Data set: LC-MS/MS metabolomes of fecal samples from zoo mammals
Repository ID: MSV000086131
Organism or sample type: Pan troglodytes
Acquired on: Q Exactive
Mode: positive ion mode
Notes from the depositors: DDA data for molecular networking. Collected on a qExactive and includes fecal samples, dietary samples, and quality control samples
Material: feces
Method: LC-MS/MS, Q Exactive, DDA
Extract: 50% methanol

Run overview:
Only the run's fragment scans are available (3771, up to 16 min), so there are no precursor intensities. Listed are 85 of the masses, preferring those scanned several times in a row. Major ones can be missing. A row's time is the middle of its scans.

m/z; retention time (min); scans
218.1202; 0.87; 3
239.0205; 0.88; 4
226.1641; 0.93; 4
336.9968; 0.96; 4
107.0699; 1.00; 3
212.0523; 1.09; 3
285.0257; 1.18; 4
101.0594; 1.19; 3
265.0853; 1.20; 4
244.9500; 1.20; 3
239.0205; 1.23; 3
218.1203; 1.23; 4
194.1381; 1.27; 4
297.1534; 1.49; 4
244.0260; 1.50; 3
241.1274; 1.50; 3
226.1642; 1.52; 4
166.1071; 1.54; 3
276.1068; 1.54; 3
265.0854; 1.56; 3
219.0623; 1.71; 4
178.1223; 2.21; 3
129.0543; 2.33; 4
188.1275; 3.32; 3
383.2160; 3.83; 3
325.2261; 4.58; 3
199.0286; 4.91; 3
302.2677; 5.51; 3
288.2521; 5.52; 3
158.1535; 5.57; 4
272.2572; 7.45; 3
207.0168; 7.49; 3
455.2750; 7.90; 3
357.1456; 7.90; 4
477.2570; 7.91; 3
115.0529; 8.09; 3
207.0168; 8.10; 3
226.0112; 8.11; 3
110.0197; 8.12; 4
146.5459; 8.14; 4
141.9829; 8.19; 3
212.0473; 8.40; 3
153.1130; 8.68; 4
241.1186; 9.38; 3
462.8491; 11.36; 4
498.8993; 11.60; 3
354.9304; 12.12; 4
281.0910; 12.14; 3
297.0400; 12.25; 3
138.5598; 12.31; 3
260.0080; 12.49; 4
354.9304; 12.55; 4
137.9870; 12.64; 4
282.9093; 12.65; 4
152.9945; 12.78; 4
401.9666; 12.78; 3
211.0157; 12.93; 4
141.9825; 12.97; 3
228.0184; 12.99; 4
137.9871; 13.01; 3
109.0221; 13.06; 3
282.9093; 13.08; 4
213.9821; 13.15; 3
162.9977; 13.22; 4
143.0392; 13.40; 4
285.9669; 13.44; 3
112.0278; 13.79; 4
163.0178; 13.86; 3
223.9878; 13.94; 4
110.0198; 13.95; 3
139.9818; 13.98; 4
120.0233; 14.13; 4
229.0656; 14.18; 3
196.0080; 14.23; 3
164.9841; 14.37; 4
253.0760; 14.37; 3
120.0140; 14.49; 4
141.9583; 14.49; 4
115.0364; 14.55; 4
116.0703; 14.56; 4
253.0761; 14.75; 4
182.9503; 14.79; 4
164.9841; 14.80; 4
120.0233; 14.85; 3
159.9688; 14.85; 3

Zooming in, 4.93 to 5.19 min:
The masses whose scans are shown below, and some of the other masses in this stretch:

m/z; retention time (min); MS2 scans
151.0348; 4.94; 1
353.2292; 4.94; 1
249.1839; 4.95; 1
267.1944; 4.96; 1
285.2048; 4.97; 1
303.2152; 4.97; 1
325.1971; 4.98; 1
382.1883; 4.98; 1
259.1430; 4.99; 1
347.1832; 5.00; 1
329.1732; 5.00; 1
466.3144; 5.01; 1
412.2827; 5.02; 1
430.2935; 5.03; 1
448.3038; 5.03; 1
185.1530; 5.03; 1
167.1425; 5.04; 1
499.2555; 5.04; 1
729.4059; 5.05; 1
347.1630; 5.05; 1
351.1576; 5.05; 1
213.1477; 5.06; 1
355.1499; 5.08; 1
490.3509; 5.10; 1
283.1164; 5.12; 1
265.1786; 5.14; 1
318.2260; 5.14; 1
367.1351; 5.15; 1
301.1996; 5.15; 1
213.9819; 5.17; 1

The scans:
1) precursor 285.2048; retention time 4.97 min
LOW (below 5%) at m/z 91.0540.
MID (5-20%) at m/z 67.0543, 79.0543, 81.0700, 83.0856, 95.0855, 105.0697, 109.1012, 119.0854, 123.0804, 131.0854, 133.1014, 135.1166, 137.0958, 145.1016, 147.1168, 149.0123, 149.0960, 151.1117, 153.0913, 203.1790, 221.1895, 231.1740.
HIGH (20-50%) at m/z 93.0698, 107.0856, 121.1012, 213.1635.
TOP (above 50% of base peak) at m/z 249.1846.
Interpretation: The ion is C16H29O4+.
Peak assignments:
  249.1846: C16H25O2+ (2 H2O lost)
  231.1740: C16H23O+ (3 H2O lost)
  221.1895: C15H25O+ (CH2O2 + H2O lost)
  213.1635: C16H21+
  203.1790: C15H23+
  153.0913: C9H13O2+
  151.1117: C10H15O+
  149.0960: C10H13O+
  147.1168: C11H15+
  145.1016: C11H13+
  137.0958: C9H13O+
  135.1166: C10H15+
  133.1014: C10H13+
  131.0854: C10H11+
  123.0804: C8H11O+
  121.1012: C9H13+
  119.0854: C9H11+
  109.1012: C8H13+
  107.0856: C8H11+
  105.0697: C8H9+
  95.0855: C7H11+
  93.0698: C7H9+
  91.0540: C7H7+
  83.0856: C6H11+
  81.0700: C6H9+
  79.0543: C6H7+
  67.0543: C5H7+

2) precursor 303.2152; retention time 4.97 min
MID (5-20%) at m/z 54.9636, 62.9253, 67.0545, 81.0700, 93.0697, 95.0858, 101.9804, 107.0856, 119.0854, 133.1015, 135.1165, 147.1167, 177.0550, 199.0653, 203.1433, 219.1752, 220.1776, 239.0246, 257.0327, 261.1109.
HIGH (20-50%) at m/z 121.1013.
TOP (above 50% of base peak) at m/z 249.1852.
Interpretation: Likely formula C16H30O5 ([M+H]+, ion C16H31O5+).
Peak assignments:
  249.1852: C16H25O2+ (3 H2O lost)
  219.1752: C15H23O+
  203.1433: C14H19O+
  147.1167: C11H15+
  135.1165: C10H15+
  133.1015: C10H13+
  121.1013: C9H13+
  119.0854: C9H11+
  107.0856: C8H11+
  95.0858: C7H11+
  93.0697: C7H9+
  81.0700: C6H9+
  67.0545: C5H7+

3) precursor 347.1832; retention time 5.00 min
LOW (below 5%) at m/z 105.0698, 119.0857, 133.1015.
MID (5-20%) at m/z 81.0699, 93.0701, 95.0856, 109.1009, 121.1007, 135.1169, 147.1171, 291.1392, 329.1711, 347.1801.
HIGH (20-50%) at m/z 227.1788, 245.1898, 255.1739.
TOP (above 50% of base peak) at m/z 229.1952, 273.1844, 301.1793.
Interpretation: The ion is C20H27O5+.
Peak assignments:
  301.1793: C19H25O3+ (CH2O2 lost)
  273.1844: C18H25O2+ (C2H2O3 lost)
  255.1739: C18H23O+ (C2H4O4 lost)
  245.1898: C17H25O+
  229.1952: C17H25+
  227.1788: C17H23+
  147.1171: C11H15+
  135.1169: C10H15+
  133.1015: C10H13+
  121.1007: C9H13+
  119.0857: C9H11+
  109.1009: C8H13+
  105.0698: C8H9+
  95.0856: C7H11+
  93.0701: C7H9+
  81.0699: C6H9+

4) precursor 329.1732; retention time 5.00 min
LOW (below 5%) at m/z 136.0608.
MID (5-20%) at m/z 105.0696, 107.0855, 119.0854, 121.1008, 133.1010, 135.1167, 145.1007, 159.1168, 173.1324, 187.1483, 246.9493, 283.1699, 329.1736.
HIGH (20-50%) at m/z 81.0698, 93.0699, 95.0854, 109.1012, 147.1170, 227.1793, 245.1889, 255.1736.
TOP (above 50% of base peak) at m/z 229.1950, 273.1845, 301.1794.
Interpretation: The ion is C20H25O4+.
Peak assignments:
  329.1736: C20H25O4+ precursor
  301.1794: C19H25O3+ (CO lost)
  283.1699: C19H23O2+ (CH2O2 lost)
  273.1845: C18H25O2+ (C2O2 lost)
  255.1736: C18H23O+ (C2H2O3 lost)
  245.1889: C17H25O+ (C3O3 lost)
  229.1950: C17H25+ (C3O4 lost)
  227.1793: C17H23+
  187.1483: C14H19+
  173.1324: C13H17+
  159.1168: C12H15+
  147.1170: C11H15+
  145.1007: C11H13+
  135.1167: C10H15+
  133.1010: C10H13+
  121.1008: C9H13+
  119.0854: C9H11+
  109.1012: C8H13+
  107.0855: C8H11+
  105.0696: C8H9+
  95.0854: C7H11+
  93.0699: C7H9+
  81.0698: C6H9+

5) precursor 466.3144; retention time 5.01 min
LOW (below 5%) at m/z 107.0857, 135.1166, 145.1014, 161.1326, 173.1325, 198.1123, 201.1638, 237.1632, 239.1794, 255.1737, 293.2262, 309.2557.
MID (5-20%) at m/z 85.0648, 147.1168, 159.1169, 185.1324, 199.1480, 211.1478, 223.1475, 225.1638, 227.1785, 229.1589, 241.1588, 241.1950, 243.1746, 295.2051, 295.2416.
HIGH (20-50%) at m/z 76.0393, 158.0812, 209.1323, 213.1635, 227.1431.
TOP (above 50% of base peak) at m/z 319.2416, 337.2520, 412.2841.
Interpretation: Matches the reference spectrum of glycocholic acid. Formula C26H43NO6, ion [M+H]+, structure C12CC(O)CCC1(C)C1CC(O)C3(C)C(C(C)CCC(=O)NCC(=O)O)CCC3C1C(O)C2. Isomers are not excluded.
Peak assignments:
  412.2841: C26H38NO3+ (3 H2O lost)
  337.2520: C24H33O+
  319.2416: C24H31+
  255.1737: C18H23O+
  241.1950: C18H25+
  239.1794: C18H23+
  237.1632: C18H21+
  229.1589: C16H21O+
  227.1785: C17H23+
  227.1431: C16H19O+
  225.1638: C17H21+
  223.1475: C17H19+
  213.1635: C16H21+
  211.1478: C16H19+
  209.1323: C16H17+
  201.1638: C15H21+
  199.1480: C15H19+
  185.1324: C14H17+
  161.1326: C12H17+
  159.1169: C12H15+
  158.0812: C7H12NO3+ from *C(C)CCC(=O)NCC(=O)O
  147.1168: C11H15+
  145.1014: C11H13+
  135.1166: C10H15+
  107.0857: C8H11+
  85.0648: C5H9O+
  76.0393: C2H6NO2+

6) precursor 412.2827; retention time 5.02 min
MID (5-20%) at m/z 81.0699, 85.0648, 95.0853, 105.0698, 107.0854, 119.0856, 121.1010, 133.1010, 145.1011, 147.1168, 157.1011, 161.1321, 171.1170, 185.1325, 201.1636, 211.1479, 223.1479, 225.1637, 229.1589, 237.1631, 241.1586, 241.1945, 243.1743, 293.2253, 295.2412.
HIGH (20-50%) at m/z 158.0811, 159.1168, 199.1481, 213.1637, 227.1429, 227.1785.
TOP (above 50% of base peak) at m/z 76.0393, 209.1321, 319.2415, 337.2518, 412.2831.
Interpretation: The ion is C26H38NO3+. Likely class: Steroids and steroid derivatives. May be an in-source fragment.
Peak assignments:
  412.2831: C26H38NO3+ precursor
  337.2518: C24H33O+ (C2H5NO2 lost)
  319.2415: C24H31+ (C2H7NO3 lost)
  295.2412: C22H31+
  293.2253: C22H29+
  243.1743: C17H23O+
  241.1945: C18H25+
  241.1586: C17H21O+
  237.1631: C18H21+
  229.1589: C16H21O+
  227.1785: C17H23+
  227.1429: C16H19O+
  225.1637: C17H21+
  223.1479: C17H19+
  213.1637: C16H21+
  211.1479: C16H19+
  209.1321: C16H17+
  201.1636: C15H21+
  199.1481: C15H19+
  185.1325: C14H17+
  171.1170: C13H15+
  161.1321: C12H17+
  159.1168: C12H15+
  158.0811: C7H12NO3+
  157.1011: C12H13+
  147.1168: C11H15+
  145.1011: C11H13+
  133.1010: C10H13+
  121.1010: C9H13+
  119.0856: C9H11+
  107.0854: C8H11+
  105.0698: C8H9+
  95.0853: C7H11+
  85.0648: C5H9O+
  81.0699: C6H9+
  76.0393: C2H6NO2+

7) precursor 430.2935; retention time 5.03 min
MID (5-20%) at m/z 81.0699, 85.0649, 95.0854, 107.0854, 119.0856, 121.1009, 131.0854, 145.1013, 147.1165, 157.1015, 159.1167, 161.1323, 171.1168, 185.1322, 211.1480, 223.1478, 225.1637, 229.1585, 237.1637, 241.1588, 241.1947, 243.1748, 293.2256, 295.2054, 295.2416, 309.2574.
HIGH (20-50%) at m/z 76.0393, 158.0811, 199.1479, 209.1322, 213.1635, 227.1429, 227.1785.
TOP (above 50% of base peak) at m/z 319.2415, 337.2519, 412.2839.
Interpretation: Elutes with scan 5, and together they fit one molecule, C26H43NO6, as [M+H]+ there and [M+H-2H2O]+ here. [M+H-2H2O]+, C26H43NO6, C1(C(C)CCC(=O)NCC(=O)O)CCC2C3C(O)CC4CC(O)CCC4(C)C3CC(O)C12C, glycocholic acid [level 2] Isomers are not excluded.
Peak assignments:
  412.2839: C26H38NO3+ (H2O lost)
  337.2519: C24H33O+ (C2H7NO3 lost)
  319.2415: C24H31+
  309.2574: C23H33+
  295.2416: C22H31+
  293.2256: C22H29+
  243.1748: C17H23O+
  241.1947: C18H25+
  241.1588: C17H21O+
  237.1637: C18H21+
  229.1585: C16H21O+
  227.1785: C17H23+
  227.1429: C16H19O+
  225.1637: C17H21+
  223.1478: C17H19+
  213.1635: C16H21+
  211.1480: C16H19+
  209.1322: C16H17+
  199.1479: C15H19+
  185.1322: C14H17+
  171.1168: C13H15+
  161.1323: C12H17+
  159.1167: C12H15+
  158.0811: C7H12NO3+ from *C(C)CCC(=O)NCC(=O)O
  157.1015: C12H13+
  147.1165: C11H15+
  145.1013: C11H13+
  131.0854: C10H11+
  121.1009: C9H13+
  119.0856: C9H11+
  107.0854: C8H11+
  95.0854: C7H11+
  85.0649: C5H9O+
  81.0699: C6H9+
  76.0393: C2H6NO2+

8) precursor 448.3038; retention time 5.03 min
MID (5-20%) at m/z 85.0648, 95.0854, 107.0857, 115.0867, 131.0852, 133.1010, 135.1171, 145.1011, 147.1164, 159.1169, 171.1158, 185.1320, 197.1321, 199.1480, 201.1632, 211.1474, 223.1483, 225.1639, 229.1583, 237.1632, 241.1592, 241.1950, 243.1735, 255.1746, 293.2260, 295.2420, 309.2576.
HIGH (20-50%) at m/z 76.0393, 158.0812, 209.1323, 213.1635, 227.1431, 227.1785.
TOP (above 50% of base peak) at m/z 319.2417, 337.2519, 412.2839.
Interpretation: Comes out with scan 5, and together they fit one molecule, C26H43NO6, as [M+H]+ there and [M+H-H2O]+ here. Level 2: glycocholic acid | C26H43NO6 | [M+H-H2O]+ | CC(CCC(=O)NCC(=O)O)C1CCC2C3C(O)CC4CC(O)CCC4(C)C3CC(O)C12C No standard was run, so an isomer is possible.
Peak assignments:
  412.2839: C26H38NO3+ (2 H2O lost)
  337.2519: C24H33O+
  319.2417: C24H31+
  309.2576: C23H33+
  295.2420: C22H31+
  241.1950: C18H25+
  241.1592: C17H21O+
  237.1632: C18H21+
  229.1583: C16H21O+
  227.1785: C17H23+
  227.1431: C16H19O+
  225.1639: C17H21+
  223.1483: C17H19+
  213.1635: C16H21+
  211.1474: C16H19+
  209.1323: C16H17+
  201.1632: C15H21+
  199.1480: C15H19+
  197.1321: C15H17+
  185.1320: C14H17+
  171.1158: C13H15+
  159.1169: C12H15+
  158.0812: C7H12NO3+ from *C(C)CCC(=O)NCC(=O)O
  147.1164: C11H15+
  145.1011: C11H13+
  135.1171: C10H15+
  133.1010: C10H13+
  131.0852: C10H11+
  107.0857: C8H11+
  95.0854: C7H11+
  85.0648: C5H9O+
  76.0393: C2H6NO2+

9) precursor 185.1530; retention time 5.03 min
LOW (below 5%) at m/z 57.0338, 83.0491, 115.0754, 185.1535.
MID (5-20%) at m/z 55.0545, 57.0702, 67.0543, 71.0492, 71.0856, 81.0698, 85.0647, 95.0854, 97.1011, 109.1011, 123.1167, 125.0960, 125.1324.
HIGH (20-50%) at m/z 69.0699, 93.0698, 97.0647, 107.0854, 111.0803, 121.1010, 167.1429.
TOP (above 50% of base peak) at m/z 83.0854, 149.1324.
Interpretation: [M+H]+ of C11H20O2; probably delta-Undecalactone, CCCCCCC1CCCC(=O)O1 or a near isomer.
Candidates, with the chance of each:
  delta-Undecalactone, CCCCCCC1CCCC(=O)O1 as [M+H]+, p=0.23
  3S-hydroxy-undecanoic acid, CCCCCCCCC(O)CC(=O)O as [M+H-H2O]+, p=0.05
  gamma-Undecalactone, CCCCCCCC1CCC(=O)O1 as [M+H]+, p=0.05
  CCCCCCC1(C)CCC(=O)O1 as [M+H]+, p=0.04
  not listed, p=0.63
Peak assignments:
  185.1535: C11H21O2+ precursor
  167.1429: C11H19O+ (H2O lost)
  149.1324: C11H17+ (2 H2O lost)
  125.1324: C9H17+ (C2H4O2 lost)
  125.0960: C8H13O+ (C3H8O lost)
  123.1167: C9H15+ (C2H6O2 lost)
  121.1010: C9H13+
  115.0754: C6H11O2+ (C5H10 lost)
  111.0803: C7H11O+ (C4H10O lost)
  109.1011: C8H13+ (C3H8O2 lost)
  107.0854: C8H11+
  97.1011: C7H13+ (C4H8O2 lost)
  97.0647: C6H9O+ (C5H12O lost)
  95.0854: C7H11+ (C4H10O2 lost)
  93.0698: C7H9+
  85.0647: C5H9O+
  83.0854: C6H11+
  83.0491: C5H7O+
  81.0698: C6H9+
  71.0856: C5H11+
  71.0492: C4H7O+
  69.0699: C5H9+
  67.0543: C5H7+
  57.0702: C4H9+
  57.0338: C3H5O+
  55.0545: C4H7+

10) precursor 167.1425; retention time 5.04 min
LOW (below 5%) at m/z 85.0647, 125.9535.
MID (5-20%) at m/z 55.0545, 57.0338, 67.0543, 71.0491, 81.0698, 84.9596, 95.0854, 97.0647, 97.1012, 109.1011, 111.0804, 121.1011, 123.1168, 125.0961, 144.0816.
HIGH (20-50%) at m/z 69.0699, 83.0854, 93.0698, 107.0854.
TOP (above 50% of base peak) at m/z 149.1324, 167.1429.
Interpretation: Elutes with scan 9, and together they fit one molecule, C11H20O2, as [M+H]+ there and [M+H-H2O]+ here. The ion is then C11H19O+.
Peak assignments:
  167.1429: C11H19O+ precursor
  149.1324: C11H17+ (H2O lost)
  125.0961: C8H13O+ (C3H6 lost)
  123.1168: C9H15+ (C2H4O lost)
  121.1011: C9H13+ (C2H6O lost)
  111.0804: C7H11O+ (C4H8 lost)
  109.1011: C8H13+ (C3H6O lost)
  107.0854: C8H11+ (C3H8O lost)
  97.1012: C7H13+ (C4H6O lost)
  97.0647: C6H9O+ (C5H10 lost)
  95.0854: C7H11+ (C4H8O lost)
  93.0698: C7H9+ (C4H10O lost)
  85.0647: C5H9O+ (C6H10 lost)
  83.0854: C6H11+ (C5H8O lost)
  81.0698: C6H9+ (C5H10O lost)
  71.0491: C4H7O+ (C7H12 lost)
  69.0699: C5H9+ (C6H10O lost)
  67.0543: C5H7+
  57.0338: C3H5O+
  55.0545: C4H7+

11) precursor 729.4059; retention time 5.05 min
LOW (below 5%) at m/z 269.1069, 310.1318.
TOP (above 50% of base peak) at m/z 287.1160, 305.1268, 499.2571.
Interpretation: Formula candidates: C41H58N2NaO8+, score 0.17. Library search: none.

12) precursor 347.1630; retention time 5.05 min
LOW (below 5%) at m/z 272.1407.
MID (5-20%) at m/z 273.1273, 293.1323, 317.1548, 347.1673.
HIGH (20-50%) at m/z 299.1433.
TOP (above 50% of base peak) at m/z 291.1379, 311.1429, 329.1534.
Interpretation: Precursor ion composition C23H23O3+; no structure assigned.
Peak assignments:
  347.1673: C23H23O3+ precursor
  329.1534: C23H21O2+ (H2O lost)
  311.1429: C23H19O+ (2 H2O lost)
  299.1433: C22H19O+ (CH4O2 lost)
  293.1323: C23H17+ (3 H2O lost)
  291.1379: C20H19O2+ (C3H4O lost)
  273.1273: C20H17O+ (C3H6O2 lost)

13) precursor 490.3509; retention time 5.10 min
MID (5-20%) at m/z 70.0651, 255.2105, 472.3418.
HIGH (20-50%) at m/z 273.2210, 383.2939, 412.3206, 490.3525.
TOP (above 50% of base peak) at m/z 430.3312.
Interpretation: The ion is C29H48NO5+.
Peak assignments:
  490.3525: C29H48NO5+ precursor
  472.3418: C29H46NO4+ (H2O lost)
  430.3312: C27H44NO3+ (C2H4O2 lost)
  412.3206: C27H42NO2+ (C2H6O3 lost)
  383.2939: C26H39O2+
  273.2210: C19H29O+
  255.2105: C19H27+
  70.0651: C4H8N+

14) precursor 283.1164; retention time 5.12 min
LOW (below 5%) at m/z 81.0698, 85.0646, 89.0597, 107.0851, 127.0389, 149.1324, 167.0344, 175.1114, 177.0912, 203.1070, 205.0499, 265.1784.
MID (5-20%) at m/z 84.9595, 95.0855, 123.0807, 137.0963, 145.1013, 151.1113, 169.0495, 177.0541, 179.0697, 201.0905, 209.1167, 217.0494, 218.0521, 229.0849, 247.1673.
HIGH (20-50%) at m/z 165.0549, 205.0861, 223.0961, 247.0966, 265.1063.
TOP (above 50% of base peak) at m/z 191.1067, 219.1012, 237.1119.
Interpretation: Likely formula C14H18O6 ([M+H]+, ion C14H19O6+).
Peak assignments:
  265.1063: C14H17O5+ (H2O lost)
  247.0966: C14H15O4+ (2 H2O lost)
  237.1119: C13H17O4+ (CH2O2 lost)
  229.0849: C14H13O3+ (3 H2O lost)
  223.0961: C12H15O4+ (C2H4O2 lost)
  219.1012: C13H15O3+ (CH2O2 + H2O lost)
  217.0494: C12H9O4+
  209.1167: C12H17O3+ (C2H2O3 lost)
  205.0861: C12H13O3+ (C2H6O3 lost)
  205.0499: C11H9O4+
  203.1070: C13H15O2+ (CH4O4 lost)
  201.0905: C13H13O2+
  191.1067: C12H15O2+ (C2H4O4 lost)
  179.0697: C10H11O3+
  177.0912: C11H13O2+
  177.0541: C10H9O3+
  175.1114: C12H15O+
  169.0495: C8H9O4+
  167.0344: C8H7O4+
  165.0549: C9H9O3+
  151.1113: C10H15O+
  149.1324: C11H17+
  145.1013: C11H13+
  137.0963: C9H13O+
  127.0389: C6H7O3+
  123.0807: C8H11O+
  107.0851: C8H11+
  95.0855: C7H11+
  89.0597: C4H9O2+
  85.0646: C5H9O+
  81.0698: C6H9+

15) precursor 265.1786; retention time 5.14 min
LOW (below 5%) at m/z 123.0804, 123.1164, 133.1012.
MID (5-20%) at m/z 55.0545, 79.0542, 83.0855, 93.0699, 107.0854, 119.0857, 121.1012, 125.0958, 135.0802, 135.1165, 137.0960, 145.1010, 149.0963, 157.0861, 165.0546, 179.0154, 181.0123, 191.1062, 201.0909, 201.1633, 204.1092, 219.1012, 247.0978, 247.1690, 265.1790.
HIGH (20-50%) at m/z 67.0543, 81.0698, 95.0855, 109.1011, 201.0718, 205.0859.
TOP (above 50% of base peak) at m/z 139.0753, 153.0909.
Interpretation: The ion is C16H25O3+. May be an in-source fragment.
Peak assignments:
  265.1790: C16H25O3+ precursor
  247.1690: C16H23O2+ (H2O lost)
  201.1633: C15H21+ (CH2O2 + H2O lost)
  191.1062: C12H15O2+ (C4H10O lost)
  165.0546: C9H9O3+
  157.0861: C8H13O3+
  153.0909: C9H13O2+
  149.0963: C10H13O+
  145.1010: C11H13+
  139.0753: C8H11O2+
  137.0960: C9H13O+
  135.1165: C10H15+
  135.0802: C9H11O+
  133.1012: C10H13+
  125.0958: C8H13O+
  123.1164: C9H15+
  123.0804: C8H11O+
  121.1012: C9H13+
  119.0857: C9H11+
  109.1011: C8H13+
  107.0854: C8H11+
  95.0855: C7H11+
  93.0699: C7H9+
  83.0855: C6H11+
  81.0698: C6H9+
  79.0542: C6H7+
  67.0543: C5H7+
  55.0545: C4H7+

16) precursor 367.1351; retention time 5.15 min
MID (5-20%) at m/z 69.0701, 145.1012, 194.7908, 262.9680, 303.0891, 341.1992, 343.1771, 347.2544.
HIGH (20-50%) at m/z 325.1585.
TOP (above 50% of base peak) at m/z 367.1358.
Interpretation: The ion is C16H24NaO8+. Another ion of the same compound would help confirm this.

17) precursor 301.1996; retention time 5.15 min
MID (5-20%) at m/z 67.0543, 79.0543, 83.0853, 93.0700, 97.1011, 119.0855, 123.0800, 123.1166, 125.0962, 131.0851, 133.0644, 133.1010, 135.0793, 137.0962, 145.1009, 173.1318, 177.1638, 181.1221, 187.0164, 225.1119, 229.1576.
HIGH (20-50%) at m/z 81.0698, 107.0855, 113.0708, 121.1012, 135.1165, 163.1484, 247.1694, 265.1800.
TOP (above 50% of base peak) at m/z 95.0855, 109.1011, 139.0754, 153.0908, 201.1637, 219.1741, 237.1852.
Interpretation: Likely formula C16H28O5 ([M+H]+, ion C16H29O5+).
Candidates for C16H28O5 [M+H]+, with the chance of each:
  O=C(O)CCCCCCCC(=O)CCCCCCC(=O)O (in silico), p=0.11
  not listed, p=0.89
Peak assignments:
  265.1800: C16H25O3+ (2 H2O lost)
  247.1694: C16H23O2+ (3 H2O lost)
  237.1852: C15H25O2+ (CH2O2 + H2O lost)
  229.1576: C16H21O+
  219.1741: C15H23O+
  201.1637: C15H21+
  181.1221: C11H17O2+
  177.1638: C13H21+
  173.1318: C13H17+
  163.1484: C12H19+
  153.0908: C9H13O2+
  145.1009: C11H13+
  139.0754: C8H11O2+
  137.0962: C9H13O+
  135.1165: C10H15+
  133.1010: C10H13+
  133.0644: C9H9O+
  131.0851: C10H11+
  125.0962: C8H13O+
  123.1166: C9H15+
  123.0800: C8H11O+
  121.1012: C9H13+
  119.0855: C9H11+
  109.1011: C8H13+
  107.0855: C8H11+
  97.1011: C7H13+
  95.0855: C7H11+
  93.0700: C7H9+
  83.0853: C6H11+
  81.0698: C6H9+
  79.0543: C6H7+
  67.0543: C5H7+

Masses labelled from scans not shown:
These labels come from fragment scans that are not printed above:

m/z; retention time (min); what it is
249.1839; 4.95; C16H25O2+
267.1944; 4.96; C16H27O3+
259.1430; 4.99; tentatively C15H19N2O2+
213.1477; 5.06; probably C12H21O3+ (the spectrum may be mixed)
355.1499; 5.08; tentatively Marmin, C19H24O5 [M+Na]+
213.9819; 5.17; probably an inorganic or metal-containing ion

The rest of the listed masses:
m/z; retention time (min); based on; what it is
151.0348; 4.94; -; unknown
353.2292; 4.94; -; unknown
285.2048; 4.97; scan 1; C16H29O4+
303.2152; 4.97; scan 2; probably C16H30O5 [M+H]+
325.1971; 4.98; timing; probably [M+Na]+ of the molecule that gives 303.2152 (C16H30O5)
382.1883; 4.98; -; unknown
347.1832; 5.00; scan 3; C20H27O5+
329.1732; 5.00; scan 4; C20H25O4+
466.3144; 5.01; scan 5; putatively glycocholic acid, C26H43NO6 [M+H]+
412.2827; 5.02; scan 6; C26H38NO3+
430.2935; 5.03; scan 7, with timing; probably [M+H-2H2O]+ of the molecule that gives 466.3144 (putatively glycocholic acid)
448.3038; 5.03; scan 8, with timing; probably [M+H-H2O]+ of the molecule that gives 466.3144 (putatively glycocholic acid)
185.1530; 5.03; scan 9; likely delta-Undecalactone or an isomer, C11H20O2 [M+H]+
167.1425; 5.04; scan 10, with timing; probably [M+H-H2O]+ of the molecule that gives 185.1530 (likely delta-Undecalactone or an isomer)
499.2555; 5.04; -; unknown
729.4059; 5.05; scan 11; unknown
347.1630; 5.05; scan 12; C23H23O3+
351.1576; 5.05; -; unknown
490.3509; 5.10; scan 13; C29H48NO5+
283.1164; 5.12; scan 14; probably C14H18O6 [M+H]+
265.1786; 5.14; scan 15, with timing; probably [M+H-2H2O]+ of the molecule that gives 301.1996 (C16H28O5)
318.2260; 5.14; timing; probably [M+NH4]+ of the molecule that gives 301.1996 (C16H28O5)
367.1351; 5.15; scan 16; probably C16H24NaO8+
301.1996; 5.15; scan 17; probably C16H28O5 [M+H]+

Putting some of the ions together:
- At 4.97 min, 2 masses probably come from one molecule, C16H30O5: 303.2152 [M+H]+ and 325.1971 [M+Na]+.
- At 5.01 min, 3 masses probably come from one molecule, putatively glycocholic acid (C26H43NO6): 466.3144 [M+H]+, 448.3038 [M+H-H2O]+ and 430.2935 [M+H-2H2O]+.
- At 5.03 min, 2 masses probably come from one molecule, likely delta-Undecalactone or an isomer (C11H20O2): 185.1530 [M+H]+ and 167.1425 [M+H-H2O]+.
- At 5.15 min, 3 masses probably come from one molecule, C16H28O5: 301.1996 [M+H]+, 318.2260 [M+NH4]+ and 265.1786 [M+H-2H2O]+.